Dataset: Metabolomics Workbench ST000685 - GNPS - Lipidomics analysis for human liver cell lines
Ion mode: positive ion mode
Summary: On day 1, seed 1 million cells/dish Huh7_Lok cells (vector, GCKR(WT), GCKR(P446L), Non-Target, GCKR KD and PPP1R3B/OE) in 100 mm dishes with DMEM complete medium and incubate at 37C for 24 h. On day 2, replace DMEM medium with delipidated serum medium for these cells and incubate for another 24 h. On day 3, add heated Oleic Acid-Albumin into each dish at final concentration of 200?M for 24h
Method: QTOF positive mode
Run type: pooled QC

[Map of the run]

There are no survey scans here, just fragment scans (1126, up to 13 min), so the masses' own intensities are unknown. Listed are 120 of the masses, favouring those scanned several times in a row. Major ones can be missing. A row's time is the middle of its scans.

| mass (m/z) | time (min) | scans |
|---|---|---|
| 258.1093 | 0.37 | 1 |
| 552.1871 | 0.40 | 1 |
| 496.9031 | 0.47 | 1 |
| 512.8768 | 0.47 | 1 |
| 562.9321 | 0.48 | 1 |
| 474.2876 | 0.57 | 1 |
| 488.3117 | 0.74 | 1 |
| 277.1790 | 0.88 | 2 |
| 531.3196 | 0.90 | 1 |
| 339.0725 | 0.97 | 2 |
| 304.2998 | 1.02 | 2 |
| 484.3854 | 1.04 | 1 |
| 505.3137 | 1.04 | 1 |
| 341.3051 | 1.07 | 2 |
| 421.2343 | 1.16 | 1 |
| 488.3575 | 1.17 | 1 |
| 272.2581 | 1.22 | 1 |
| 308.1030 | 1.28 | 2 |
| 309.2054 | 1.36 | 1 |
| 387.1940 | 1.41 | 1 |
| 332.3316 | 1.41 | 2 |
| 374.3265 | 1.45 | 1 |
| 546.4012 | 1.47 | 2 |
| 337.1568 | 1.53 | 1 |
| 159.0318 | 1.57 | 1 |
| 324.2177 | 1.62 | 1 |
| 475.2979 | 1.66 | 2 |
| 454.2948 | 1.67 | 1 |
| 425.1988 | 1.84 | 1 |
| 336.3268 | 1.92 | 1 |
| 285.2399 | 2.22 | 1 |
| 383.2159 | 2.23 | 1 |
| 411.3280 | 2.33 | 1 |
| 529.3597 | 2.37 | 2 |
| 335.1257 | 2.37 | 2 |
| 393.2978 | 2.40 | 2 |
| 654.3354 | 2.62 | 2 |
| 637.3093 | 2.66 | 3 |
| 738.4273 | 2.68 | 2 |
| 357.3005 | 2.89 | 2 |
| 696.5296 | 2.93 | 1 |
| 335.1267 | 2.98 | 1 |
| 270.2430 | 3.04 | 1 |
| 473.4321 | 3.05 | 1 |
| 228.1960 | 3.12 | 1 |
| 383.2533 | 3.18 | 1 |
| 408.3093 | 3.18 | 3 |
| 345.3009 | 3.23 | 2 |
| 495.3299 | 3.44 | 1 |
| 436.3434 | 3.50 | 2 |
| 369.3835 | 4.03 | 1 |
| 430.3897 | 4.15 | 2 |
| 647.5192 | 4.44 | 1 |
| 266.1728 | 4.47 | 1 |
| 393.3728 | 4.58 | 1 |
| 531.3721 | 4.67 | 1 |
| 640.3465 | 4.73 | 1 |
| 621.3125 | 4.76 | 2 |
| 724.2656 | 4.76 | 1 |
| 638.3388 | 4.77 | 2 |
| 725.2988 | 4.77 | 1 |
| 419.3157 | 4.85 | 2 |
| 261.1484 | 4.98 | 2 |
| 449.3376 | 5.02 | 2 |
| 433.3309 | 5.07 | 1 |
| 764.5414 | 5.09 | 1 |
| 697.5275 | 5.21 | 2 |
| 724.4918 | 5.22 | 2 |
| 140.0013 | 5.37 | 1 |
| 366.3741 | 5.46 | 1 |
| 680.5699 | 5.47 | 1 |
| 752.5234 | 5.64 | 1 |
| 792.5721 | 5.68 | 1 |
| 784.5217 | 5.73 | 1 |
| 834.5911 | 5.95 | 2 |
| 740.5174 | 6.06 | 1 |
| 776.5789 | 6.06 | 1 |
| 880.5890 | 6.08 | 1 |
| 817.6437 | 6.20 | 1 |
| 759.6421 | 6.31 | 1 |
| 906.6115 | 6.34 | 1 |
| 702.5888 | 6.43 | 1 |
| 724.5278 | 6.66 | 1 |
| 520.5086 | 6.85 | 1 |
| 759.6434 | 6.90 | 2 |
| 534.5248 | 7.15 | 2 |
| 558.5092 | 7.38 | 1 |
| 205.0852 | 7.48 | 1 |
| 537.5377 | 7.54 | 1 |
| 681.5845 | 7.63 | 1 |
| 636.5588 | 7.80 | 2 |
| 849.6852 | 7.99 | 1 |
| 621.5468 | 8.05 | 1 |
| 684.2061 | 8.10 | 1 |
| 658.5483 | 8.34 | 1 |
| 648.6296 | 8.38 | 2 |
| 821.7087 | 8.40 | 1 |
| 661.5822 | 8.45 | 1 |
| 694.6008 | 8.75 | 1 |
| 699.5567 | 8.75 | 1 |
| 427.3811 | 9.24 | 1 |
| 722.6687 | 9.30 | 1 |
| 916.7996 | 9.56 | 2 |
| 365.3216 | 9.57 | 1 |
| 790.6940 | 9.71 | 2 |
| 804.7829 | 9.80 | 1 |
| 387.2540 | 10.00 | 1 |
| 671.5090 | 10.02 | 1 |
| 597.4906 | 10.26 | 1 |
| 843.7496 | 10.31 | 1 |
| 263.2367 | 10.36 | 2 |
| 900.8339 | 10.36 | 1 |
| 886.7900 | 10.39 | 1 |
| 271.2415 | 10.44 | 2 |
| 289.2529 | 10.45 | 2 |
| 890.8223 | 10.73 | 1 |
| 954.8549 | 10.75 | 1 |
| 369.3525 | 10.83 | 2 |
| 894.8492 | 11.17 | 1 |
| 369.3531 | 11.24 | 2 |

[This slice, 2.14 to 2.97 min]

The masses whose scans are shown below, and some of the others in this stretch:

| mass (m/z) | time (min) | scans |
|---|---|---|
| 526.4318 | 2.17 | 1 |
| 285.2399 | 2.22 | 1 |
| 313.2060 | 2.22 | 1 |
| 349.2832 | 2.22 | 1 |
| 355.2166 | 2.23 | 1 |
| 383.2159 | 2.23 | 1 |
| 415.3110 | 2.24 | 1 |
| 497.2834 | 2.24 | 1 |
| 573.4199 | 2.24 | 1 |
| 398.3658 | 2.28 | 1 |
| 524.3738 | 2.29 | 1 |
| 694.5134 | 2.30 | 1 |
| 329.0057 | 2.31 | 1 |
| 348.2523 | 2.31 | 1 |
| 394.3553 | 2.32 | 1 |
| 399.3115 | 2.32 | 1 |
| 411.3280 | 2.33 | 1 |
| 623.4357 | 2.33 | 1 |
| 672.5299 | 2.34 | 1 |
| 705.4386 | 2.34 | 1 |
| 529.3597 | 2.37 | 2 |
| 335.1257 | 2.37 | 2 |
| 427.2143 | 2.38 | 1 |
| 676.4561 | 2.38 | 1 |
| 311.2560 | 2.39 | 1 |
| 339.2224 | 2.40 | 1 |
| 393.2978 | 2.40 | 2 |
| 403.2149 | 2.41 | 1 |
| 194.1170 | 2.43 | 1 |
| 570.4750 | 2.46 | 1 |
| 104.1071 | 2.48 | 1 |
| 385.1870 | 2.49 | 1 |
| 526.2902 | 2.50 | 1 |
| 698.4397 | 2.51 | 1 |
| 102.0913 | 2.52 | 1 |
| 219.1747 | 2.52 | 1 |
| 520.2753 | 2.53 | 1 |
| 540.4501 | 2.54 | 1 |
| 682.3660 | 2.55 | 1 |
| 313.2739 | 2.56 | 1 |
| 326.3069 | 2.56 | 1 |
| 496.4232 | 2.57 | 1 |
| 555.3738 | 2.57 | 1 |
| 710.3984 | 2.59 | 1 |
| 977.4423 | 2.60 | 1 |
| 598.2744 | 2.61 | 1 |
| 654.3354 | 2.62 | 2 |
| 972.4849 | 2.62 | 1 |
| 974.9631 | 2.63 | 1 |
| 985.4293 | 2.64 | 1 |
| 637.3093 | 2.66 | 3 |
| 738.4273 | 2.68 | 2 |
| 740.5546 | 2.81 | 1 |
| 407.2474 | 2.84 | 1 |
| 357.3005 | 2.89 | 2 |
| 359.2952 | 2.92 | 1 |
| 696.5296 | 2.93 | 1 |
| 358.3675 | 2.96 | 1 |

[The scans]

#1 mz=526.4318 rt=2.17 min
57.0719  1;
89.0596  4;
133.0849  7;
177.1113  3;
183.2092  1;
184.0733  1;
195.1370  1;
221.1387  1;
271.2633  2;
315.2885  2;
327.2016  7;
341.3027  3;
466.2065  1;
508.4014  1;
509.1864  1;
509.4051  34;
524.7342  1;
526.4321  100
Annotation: C27H60NO8+; most likely C27H56O8 as [M+NH4]+. No structure assigned.
Fragment ions: 526.4321 = C27H60NO8+ precursor; 509.4051 = C27H57O8+ loss of NH3; 327.2016 = C14H31O8+; 271.2633 = C17H35O2+
Possible structures for C27H56O8 [M+NH4]+ (probability): CCCCCCCCCCCCCOCCOCCOCCOCCOCCOCCOCCO: 22%; CC(C)CCCCCCCCCCOCCOCCOCCOCCOCCOCCOCCO: 16%; not listed: 62%

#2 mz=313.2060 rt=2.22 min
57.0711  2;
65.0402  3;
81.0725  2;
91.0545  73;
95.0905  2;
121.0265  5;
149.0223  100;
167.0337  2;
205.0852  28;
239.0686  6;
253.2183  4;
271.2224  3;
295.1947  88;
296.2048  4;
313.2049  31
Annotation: Neutral losses: H2O to 295.1947. By mass alone: 91.0545 C7H7+. No confident formula. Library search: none.

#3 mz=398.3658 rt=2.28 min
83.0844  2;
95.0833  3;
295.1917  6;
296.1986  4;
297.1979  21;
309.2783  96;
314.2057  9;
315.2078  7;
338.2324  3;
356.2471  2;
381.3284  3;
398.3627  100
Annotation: Ion formula C24H48NO3+; adduct and structure open. Likely class: Fatty Acyls.
Fragment ions: 398.3627 = C24H48NO3+ precursor; 309.2783 = C20H37O2+ loss of C4H11NO
Possible structures for C24H48NO3 [M]+ (probability): CCCCCCCCC=CCCCCCCCC(=O)OCC[N+](C)(C)CCO: 15%; not listed: 85%

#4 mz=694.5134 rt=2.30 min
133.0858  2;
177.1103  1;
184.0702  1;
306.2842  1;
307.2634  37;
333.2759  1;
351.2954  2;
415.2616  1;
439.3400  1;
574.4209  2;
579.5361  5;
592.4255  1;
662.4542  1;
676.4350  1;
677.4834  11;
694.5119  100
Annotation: Ion formula C34H73NNaO11+; adduct and structure open. This ion alone may not settle the call.
Fragment ions: 694.5119 = C34H73NNaO11+ precursor; 677.4834 = C34H70NaO11+ loss of NH3; 307.2634 = C20H35O2+; 133.0858 = C6H13O3+

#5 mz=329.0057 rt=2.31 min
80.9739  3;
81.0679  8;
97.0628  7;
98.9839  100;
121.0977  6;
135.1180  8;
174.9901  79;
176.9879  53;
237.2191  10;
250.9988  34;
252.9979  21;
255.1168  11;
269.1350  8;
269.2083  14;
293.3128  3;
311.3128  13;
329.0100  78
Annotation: Formula candidates: C6H11N4O8P2+, score 0.14. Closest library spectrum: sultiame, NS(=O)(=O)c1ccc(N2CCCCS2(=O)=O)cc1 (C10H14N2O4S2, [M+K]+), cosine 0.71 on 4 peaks; too weak to name it.

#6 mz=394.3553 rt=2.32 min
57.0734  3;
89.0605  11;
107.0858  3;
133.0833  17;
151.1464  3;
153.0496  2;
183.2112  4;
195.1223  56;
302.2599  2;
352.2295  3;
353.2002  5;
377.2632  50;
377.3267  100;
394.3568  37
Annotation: C21H48NO5+; most likely C21H44O5 as [M+NH4]+. No structure assigned. Likely class: Organooxygen compounds.
Fragment ions: 377.3267 = C21H45O5+ loss of NH3; 195.1223 = C8H19O5+

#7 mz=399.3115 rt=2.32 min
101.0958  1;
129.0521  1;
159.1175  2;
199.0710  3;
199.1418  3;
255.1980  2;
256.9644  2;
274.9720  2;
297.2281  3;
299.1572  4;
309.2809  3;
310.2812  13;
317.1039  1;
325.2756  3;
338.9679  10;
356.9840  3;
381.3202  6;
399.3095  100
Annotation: Appears at about the same time as scan 6, and the two masses fit one molecule, C21H44O5, as [M+NH4]+ there and [M+Na]+ here. That would make the ion C21H44NaO5+.

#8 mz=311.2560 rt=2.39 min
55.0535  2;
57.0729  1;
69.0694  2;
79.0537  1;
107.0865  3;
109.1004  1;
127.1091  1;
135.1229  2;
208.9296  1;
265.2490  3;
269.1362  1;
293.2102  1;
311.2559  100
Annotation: Neutral losses: CH2O2 to 265.2490. By mass alone: 107.0865 C8H11+, 69.0694 C5H9+, 55.0535 C4H7+. No confident formula. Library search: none.

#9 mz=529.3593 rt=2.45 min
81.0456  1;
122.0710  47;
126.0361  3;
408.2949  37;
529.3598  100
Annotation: C30H49N4O2S+; most likely C30H49N4O2S as [M]+. No structure assigned. Likely class: Diazines.
Fragment ions: 529.3598 = C30H49N4O2S+ precursor; 408.2949 = C24H42NO2S+; 126.0361 = C6H8NS+; 122.0710 = C6H8N3+
Possible structures for C30H49N4O2S [M]+ (probability): CCCCCCCCC=CCCCCCCCC(=O)OCCc1sc[n+](Cc2cnc(C)nc2N)c1C (in silico): 14%; not listed: 86%

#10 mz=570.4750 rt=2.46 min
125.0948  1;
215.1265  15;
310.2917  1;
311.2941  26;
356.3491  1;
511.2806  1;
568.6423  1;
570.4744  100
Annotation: Formula candidates: C33H64NO6+, score 0.77. Under C33H64NO6+: fragments: 311.2941 C20H39O2+, 215.1265 C11H19O4+. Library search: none.

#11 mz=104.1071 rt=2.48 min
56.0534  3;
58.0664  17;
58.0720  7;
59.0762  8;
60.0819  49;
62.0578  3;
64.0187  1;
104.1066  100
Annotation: Ion formula C5H14NO+; adduct and structure open. Possibly formed in the source.
Fragment ions: 104.1066 = C5H14NO+ precursor; 60.0819 = C3H10N+ loss of C2H4O; 58.0664 = C3H8N+ loss of C2H6O

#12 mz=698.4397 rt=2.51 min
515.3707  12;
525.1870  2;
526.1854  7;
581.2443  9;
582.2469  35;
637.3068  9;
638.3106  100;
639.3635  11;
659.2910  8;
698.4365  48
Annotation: Best ion formula, uncertain: C35H66NNaO9P+. This ion alone may not settle the call. Some main peaks are unassigned, so the spectrum may be mixed.

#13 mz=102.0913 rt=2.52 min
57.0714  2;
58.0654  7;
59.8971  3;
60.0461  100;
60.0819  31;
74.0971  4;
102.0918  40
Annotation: Best ion formula, uncertain: C5H12NO+.

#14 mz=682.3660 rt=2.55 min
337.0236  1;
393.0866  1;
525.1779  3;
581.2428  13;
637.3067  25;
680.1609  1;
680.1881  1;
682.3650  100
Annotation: Neutral losses: C2H7N to 637.3067. Formula candidates: C31H56NO15+, score 0.23. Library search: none.

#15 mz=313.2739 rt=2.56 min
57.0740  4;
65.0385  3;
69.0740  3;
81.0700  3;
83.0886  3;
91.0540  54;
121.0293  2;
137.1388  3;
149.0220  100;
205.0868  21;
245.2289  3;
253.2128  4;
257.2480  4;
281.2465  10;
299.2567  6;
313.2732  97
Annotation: Ion formula C19H37O3+; adduct and structure open. Possibly formed in the source.

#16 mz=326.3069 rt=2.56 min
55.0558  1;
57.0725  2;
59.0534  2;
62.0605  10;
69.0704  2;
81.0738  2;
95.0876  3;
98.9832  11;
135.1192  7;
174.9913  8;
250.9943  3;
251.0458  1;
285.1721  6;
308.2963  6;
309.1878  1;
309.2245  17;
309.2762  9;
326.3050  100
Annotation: Level 3: NAE 18:1 | C20H39NO2 | [M+H]+.
Fragment ions: 326.3050 = C20H40NO2+ precursor; 309.2762 = C20H37O2+ loss of NH3; 308.2963 = C20H38NO+ loss of H2O; 69.0704 = C5H9+; 62.0605 = C2H8NO+

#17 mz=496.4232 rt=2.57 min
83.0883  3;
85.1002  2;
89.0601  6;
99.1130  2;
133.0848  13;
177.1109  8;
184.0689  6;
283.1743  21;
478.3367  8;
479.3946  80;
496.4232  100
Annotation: C26H58NO7+; most likely C26H54O7 as [M+NH4]+. No structure assigned.
Fragment ions: 496.4232 = C26H58NO7+ precursor; 479.3946 = C26H55O7+ loss of NH3; 283.1743 = C12H27O7+

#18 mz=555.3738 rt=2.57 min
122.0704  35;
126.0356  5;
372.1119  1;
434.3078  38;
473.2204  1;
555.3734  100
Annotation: Best ion formula, uncertain: C32H51N4O2S+.
Fragment ions: 555.3734 = C32H51N4O2S+ precursor; 126.0356 = C6H8NS+; 122.0704 = C6H8N3+
Possible structures for C32H51N4O2S [M]+ (probability): CCCCCC=CCC=CCCCCCCCCCC(=O)OCCc1sc[n+](Cc2cnc(C)nc2N)c1C (in silico): 11%; CCCCCC=CCC=CCCCCCCCCCC(=O)Nc1nc(C)ncc1C[n+]1csc(CCO)c1C (in silico): 4%; not listed: 85%

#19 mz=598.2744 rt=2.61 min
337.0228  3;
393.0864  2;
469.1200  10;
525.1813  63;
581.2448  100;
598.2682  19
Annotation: Neutral losses: NH3 to 581.2448. Formula candidates: C31H40N3O9+, score 0.10. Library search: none.

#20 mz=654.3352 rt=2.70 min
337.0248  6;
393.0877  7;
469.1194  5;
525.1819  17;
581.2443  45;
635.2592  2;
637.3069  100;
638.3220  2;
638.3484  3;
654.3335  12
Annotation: Tentatively CC(C)(C)c1ccc(OP2(=O)OCC3(CO2)COP(=O)(Oc2ccc(C(C)(C)C)cc2C(C)(C)C)OC3)c(C(C)(C)C)c1 (C33H50O8P2, [M+NH4]+).
Fragment ions: 654.3335 = C33H54NO8P2+ precursor; 637.3069 = C33H51O8P2+ loss of NH3; 581.2443 = C29H43O8P2+ loss of C4H11N; 525.1819 = C25H35O8P2+; 469.1194 = C21H27O8P2+
Possible structures for C33H50O8P2 [M+NH4]+ (probability): CC(C)(C)c1ccc(OP2(=O)OCC3(CO2)COP(=O)(Oc2ccc(C(C)(C)C)cc2C(C)(C)C)OC3)c(C(C)(C)C)c1: 63%; not listed: 37%

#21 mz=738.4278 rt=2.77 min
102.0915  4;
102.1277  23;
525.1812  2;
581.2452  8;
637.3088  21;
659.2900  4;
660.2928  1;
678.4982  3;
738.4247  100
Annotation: By mass alone: 102.1277 C6H16N+. Formula candidates: C35H64NO15+, score 0.19. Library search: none.

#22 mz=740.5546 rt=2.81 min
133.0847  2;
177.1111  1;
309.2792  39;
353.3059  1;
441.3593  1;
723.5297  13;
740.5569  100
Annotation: C38H78NO12+; most likely C38H74O12 as [M+NH4]+. No structure assigned. Likely class: Fatty Acyls.
Fragment ions: 740.5569 = C38H78NO12+ precursor; 723.5297 = C38H75O12+ loss of NH3; 309.2792 = C20H37O2+; 133.0847 = C6H13O3+
Possible structures for C38H74O12 [M+NH4]+ (probability): CCCCCCCCC=CCCCCCCCC(=O)OCCOCCOCCOCCOCCOCCOCCOCCOCCOCCO (in silico): 19%; not listed: 81%

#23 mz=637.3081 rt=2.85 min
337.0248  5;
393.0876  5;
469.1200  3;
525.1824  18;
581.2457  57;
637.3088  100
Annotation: Appears at about the same time as scan 20, and together they fit one molecule, C33H50O8P2, as [M+NH4]+ there and [M+H]+ here. That would make the ion C33H51O8P2+.
Fragment ions: 637.3088 = C33H51O8P2+ precursor; 581.2457 = C29H43O8P2+ loss of C4H8; 525.1824 = C25H35O8P2+; 469.1200 = C21H27O8P2+; 393.0876 = C15H23O8P2+

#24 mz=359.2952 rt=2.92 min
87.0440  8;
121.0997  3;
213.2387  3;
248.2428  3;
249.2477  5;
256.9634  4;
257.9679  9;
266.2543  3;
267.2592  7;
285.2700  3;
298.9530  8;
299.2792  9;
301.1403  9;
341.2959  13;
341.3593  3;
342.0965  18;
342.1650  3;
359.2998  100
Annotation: By mass alone: 87.0440 C4H7O2+. No confident formula. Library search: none.

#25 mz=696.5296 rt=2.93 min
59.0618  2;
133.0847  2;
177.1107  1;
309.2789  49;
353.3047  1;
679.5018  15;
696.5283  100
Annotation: [M+NH4]+ of C36H70O11; a weak lead is CCCCCCCCC=CCCCCCCCC(=O)OCCOCCOCCOCCOCCOCCOCCOCCOCCO or something close to it. Likely class: Fatty Acyls.
Fragment ions: 696.5283 = C36H74NO11+ precursor; 679.5018 = C36H71O11+ loss of NH3; 309.2789 = C20H37O2+

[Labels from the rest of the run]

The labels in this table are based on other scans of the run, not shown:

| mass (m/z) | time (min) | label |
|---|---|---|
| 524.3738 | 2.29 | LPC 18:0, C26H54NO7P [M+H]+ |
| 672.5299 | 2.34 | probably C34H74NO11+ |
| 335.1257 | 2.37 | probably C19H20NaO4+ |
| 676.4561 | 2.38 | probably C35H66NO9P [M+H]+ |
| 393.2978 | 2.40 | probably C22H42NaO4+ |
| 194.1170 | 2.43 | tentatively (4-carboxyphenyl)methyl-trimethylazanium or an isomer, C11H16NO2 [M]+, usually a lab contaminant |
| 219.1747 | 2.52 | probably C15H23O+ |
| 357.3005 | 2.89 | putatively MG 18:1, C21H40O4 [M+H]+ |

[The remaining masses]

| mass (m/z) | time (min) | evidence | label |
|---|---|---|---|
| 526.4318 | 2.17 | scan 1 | probably C27H56O8 [M+NH4]+ |
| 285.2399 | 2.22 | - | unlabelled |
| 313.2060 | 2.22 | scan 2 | unlabelled |
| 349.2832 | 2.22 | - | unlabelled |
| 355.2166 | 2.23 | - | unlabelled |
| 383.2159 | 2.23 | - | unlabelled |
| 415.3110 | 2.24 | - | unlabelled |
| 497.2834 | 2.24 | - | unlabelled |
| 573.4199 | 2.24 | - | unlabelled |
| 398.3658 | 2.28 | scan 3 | C24H48NO3+ |
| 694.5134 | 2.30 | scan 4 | probably C34H73NNaO11+ |
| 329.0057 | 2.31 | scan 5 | unlabelled |
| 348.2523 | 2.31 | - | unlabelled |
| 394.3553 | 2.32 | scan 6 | probably C21H44O5 [M+NH4]+ |
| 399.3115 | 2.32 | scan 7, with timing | probably [M+Na]+ of the molecule that gives 394.3553 (C21H44O5) |
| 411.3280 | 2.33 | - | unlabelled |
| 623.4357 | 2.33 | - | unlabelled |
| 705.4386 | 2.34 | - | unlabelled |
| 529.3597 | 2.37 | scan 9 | probably C30H49N4O2S [M]+ |
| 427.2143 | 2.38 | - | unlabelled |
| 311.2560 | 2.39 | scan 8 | unlabelled |
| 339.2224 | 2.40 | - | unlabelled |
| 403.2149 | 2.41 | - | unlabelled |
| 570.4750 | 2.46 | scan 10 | unlabelled |
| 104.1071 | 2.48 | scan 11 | C5H14NO+ |
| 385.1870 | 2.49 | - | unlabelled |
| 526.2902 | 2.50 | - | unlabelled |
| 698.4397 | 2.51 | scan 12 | tentatively C35H66NNaO9P+ (the spectrum may be mixed) |
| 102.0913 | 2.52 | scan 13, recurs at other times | tentatively C5H12NO+ (perhaps background, or a peak's tail) |
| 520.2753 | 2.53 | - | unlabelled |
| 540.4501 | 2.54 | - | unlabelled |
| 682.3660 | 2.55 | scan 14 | unlabelled |
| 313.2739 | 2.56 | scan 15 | probably C19H37O3+ |
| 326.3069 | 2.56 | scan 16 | NAE 18:1, C20H39NO2 [M+H]+ |
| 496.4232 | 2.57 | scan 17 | probably C26H54O7 [M+NH4]+ |
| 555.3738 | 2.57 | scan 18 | tentatively C32H51N4O2S+ |
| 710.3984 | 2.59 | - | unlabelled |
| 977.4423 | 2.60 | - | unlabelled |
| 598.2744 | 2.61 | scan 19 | unlabelled |
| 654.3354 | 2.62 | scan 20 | tentatively CC(C)(C)c1ccc(OP2(=O)OCC3(CO2)COP(=O)(Oc2ccc(C(C)(C)C)cc2C(C)(C)C)OC3)c(C(C)(C)C)c1, C33H50O8P2 [M+NH4]+, usually a lab contaminant |
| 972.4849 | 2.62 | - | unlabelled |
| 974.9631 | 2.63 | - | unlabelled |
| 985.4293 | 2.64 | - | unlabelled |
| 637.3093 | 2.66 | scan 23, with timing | probably [M+H]+ of the molecule that gives 654.3354 (C33H50O8P2), usually a lab contaminant |
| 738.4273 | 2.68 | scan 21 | unlabelled |
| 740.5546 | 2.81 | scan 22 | probably C38H74O12 [M+NH4]+, in a PEG-type series, so probably a contaminant |
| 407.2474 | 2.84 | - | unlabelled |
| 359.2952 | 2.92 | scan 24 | unlabelled |
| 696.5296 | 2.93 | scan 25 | tentatively CCCCCCCCC=CCCCCCCCC(=O)OCCOCCOCCOCCOCCOCCOCCOCCOCCO or an isomer, C36H70O11 [M+NH4]+, usually a lab contaminant |
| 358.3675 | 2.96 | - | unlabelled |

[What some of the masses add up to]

- At 2.32 min, 2 masses probably come from one molecule, C21H44O5: 394.3553 [M+NH4]+ and 399.3115 [M+Na]+.
- At 2.62 min, 2 masses probably come from one molecule, tentatively CC(C)(C)c1ccc(OP2(=O)OCC3(CO2)COP(=O)(Oc2ccc(C(C)(C)C)cc2C(C)(C)C)OC3)c(C(C)(C)C)c1 (C33H50O8P2), usually a lab contaminant: 654.3354 [M+NH4]+ and 637.3093 [M+H]+.